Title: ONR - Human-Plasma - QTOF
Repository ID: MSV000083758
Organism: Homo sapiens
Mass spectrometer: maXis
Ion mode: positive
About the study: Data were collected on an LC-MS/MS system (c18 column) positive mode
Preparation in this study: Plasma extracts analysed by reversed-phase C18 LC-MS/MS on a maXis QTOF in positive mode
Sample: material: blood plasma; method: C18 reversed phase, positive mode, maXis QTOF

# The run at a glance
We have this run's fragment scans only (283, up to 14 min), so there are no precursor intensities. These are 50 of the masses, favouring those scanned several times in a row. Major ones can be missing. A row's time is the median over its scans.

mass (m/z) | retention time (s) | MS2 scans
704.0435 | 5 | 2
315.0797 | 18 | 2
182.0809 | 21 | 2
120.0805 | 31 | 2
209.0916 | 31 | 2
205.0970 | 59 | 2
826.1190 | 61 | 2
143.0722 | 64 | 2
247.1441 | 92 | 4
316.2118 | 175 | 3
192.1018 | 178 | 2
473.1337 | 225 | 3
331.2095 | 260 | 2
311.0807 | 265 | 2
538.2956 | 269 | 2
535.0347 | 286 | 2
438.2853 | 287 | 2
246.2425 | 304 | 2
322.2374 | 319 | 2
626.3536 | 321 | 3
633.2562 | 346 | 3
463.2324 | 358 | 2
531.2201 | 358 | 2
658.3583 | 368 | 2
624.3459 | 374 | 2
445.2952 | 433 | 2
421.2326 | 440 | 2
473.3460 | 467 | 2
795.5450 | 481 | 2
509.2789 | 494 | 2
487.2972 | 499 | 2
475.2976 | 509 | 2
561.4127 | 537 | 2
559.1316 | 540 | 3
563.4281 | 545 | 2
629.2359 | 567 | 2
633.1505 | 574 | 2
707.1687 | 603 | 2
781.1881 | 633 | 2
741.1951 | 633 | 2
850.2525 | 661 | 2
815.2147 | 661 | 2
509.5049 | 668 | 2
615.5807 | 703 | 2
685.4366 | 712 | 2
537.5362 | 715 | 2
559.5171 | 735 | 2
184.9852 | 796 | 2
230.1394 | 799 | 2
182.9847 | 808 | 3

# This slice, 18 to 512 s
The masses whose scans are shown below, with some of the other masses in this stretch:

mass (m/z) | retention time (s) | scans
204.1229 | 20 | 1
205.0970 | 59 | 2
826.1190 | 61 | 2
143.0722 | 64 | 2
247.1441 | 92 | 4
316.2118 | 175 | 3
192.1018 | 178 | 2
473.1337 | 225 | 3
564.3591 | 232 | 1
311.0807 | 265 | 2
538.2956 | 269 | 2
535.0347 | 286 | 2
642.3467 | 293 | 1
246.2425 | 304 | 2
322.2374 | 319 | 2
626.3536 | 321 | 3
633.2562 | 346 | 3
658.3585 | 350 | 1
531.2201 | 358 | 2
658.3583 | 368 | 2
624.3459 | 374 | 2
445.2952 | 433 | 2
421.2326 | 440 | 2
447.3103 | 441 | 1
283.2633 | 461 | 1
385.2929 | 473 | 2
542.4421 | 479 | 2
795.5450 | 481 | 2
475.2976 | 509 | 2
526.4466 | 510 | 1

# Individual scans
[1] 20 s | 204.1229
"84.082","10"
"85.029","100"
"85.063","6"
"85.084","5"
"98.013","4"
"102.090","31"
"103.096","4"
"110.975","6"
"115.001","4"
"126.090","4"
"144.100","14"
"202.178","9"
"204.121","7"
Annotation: Ion formula C9H18NO4+; adduct and structure open. A better scan would help confirm this. Confidence 0.98.

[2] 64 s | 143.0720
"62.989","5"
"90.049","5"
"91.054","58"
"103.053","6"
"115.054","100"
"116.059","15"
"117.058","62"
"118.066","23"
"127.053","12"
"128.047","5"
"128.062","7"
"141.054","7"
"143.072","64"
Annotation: Fragments with one fitting formula: 115.054 C9H7+, 91.054 C7H7+.

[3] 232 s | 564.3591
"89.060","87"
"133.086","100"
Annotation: Assigned ions: 133.086 C6H13O3+, 89.060 C4H9O2+. [M+NH4]+ of C24H50O13; best candidate, uncertain: dodecaethylene glycol, OCCOCCOCCOCCOCCOCCOCCOCCOCCOCCOCCOCCO. Confidence 0.64. Likely class: Organooxygen compounds.
Ranked candidates for C24H50O13 [M+NH4]+:
  64% dodecaethylene glycol, OCCOCCOCCOCCOCCOCCOCCOCCOCCOCCOCCOCCO
  4% OCCOCCOCCOCCOCCOCCCCOCCOCCOCCOCCOCCOO
  32% other

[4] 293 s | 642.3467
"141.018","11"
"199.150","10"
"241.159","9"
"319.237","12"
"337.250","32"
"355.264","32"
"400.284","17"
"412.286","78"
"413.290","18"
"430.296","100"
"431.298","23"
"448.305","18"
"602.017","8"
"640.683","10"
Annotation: Peaks explained: 448.305 C26H42NO5+, 430.296 C26H40NO4+, 400.284 C25H38NO3+, 355.264 C24H35O2+, 337.250 C24H33O+, 141.018 C6H5O4+. Tentatively CC(CCC(=O)NCC(=O)O)C1CCC2C3C(O)CC4CC(OC5OC(C(=O)O)C(O)C(O)C5O)CCC4(C)C3CC(O)C12C or a related isomer (C32H51NO12, [M+H]+). Confidence 0.52. Likely class: Steroids and steroid derivatives.
Ranked candidates for C32H51NO12 [M+H]+:
  18% CC(CCC(=O)NCC(=O)O)C1CCC2C3C(O)CC4CC(OC5OC(C(=O)O)C(O)C(O)C5O)CCC4(C)C3CC(O)C12C
  8% CC(CCC(=O)NCC(=O)O)C1CCC2C3CCC4CC(OC5OC(C(=O)O)C(O)C(O)C5O)CC(O)C4(C)C3CC(O)C12C
  3% CC(CCC(=O)NCC(=O)O)C1CCC2C3C(O)C(OC4OC(C(=O)O)C(O)C(O)C4O)C4CC(O)CCC4(C)C3CCC12C (in silico)
  71% other

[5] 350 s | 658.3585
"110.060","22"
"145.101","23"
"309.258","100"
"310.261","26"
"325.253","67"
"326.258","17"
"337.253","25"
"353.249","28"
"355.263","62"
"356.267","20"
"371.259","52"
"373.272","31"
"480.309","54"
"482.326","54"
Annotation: Mass differences fit C6H8O6 to 482.326. Fragments with one fitting formula: 145.101 C11H13+.

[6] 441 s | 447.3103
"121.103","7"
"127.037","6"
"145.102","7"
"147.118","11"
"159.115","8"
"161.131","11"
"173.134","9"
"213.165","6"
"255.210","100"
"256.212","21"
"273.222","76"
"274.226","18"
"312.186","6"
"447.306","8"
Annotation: Fragments with one fitting formula: 161.131 C12H17+, 145.102 C11H13+.

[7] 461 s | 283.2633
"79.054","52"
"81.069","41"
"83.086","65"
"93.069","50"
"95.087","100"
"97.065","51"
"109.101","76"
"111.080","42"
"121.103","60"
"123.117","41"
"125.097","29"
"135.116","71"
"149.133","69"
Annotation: Assigned product ions: 135.116 C10H15+, 109.101 C8H13+. Ion formula C18H35O2+; adduct and structure open. Confidence 1.00. Likely class: Fatty Acyls.

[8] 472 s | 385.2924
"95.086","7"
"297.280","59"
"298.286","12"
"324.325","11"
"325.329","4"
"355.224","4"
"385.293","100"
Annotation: Fragments with one fitting formula: 95.086 C7H11+. Candidate ion formulas, none certain: C22H41O5+ 0.22.

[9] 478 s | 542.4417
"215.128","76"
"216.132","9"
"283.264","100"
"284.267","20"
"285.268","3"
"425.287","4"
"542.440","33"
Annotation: Fragment formulas: 283.264 C18H35O2+, 215.128 C11H19O4+. Ion formula probably C31H60NO6+. Confidence 0.67.
Ranked candidates for C31H60NO6 [M]+:
  15% CCCCCCCCCCCCCCCC(=O)OCC[N+](C)(C)CCOC(=O)CCCCCCCC(=O)O (in silico)
  85% other

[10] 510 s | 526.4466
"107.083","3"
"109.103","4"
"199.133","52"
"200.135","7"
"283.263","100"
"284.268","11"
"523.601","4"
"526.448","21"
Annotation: Candidate ion formulas, none certain: C31H60NO5+ 0.74.

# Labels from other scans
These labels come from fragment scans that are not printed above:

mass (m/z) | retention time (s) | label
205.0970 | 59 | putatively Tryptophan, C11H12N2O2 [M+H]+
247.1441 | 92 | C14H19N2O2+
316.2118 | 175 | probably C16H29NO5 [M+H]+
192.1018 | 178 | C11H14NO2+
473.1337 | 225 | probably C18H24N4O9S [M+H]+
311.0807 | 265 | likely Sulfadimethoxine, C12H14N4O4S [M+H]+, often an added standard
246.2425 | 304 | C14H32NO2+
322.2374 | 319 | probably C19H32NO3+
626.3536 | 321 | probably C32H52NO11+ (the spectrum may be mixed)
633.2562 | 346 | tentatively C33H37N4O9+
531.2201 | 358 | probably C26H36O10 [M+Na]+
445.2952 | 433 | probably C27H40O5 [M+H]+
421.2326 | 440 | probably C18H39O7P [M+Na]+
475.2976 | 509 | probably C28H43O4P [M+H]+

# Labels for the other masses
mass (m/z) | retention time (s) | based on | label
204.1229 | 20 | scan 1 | probably C9H18NO4+
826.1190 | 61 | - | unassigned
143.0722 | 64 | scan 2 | unassigned
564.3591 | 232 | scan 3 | tentatively dodecaethylene glycol, C24H50O13 [M+NH4]+, usually a lab contaminant
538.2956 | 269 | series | probably an ethoxylated polymer, in a series with steps of C2H4O
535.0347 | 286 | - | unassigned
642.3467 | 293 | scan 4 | tentatively CC(CCC(=O)NCC(=O)O)C1CCC2C3C(O)CC4CC(OC5OC(C(=O)O)C(O)C(O)C5O)CCC4(C)C3CC(O)C12C or an isomer, C32H51NO12 [M+H]+
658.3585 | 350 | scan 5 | unassigned
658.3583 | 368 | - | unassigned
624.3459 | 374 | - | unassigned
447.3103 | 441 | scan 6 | unassigned
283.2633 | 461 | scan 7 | C18H35O2+
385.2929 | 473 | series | probably an ethoxylated polymer, in a series with steps of C2H4O
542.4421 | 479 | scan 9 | tentatively C31H60NO6+
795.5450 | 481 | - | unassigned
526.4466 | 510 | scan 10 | unassigned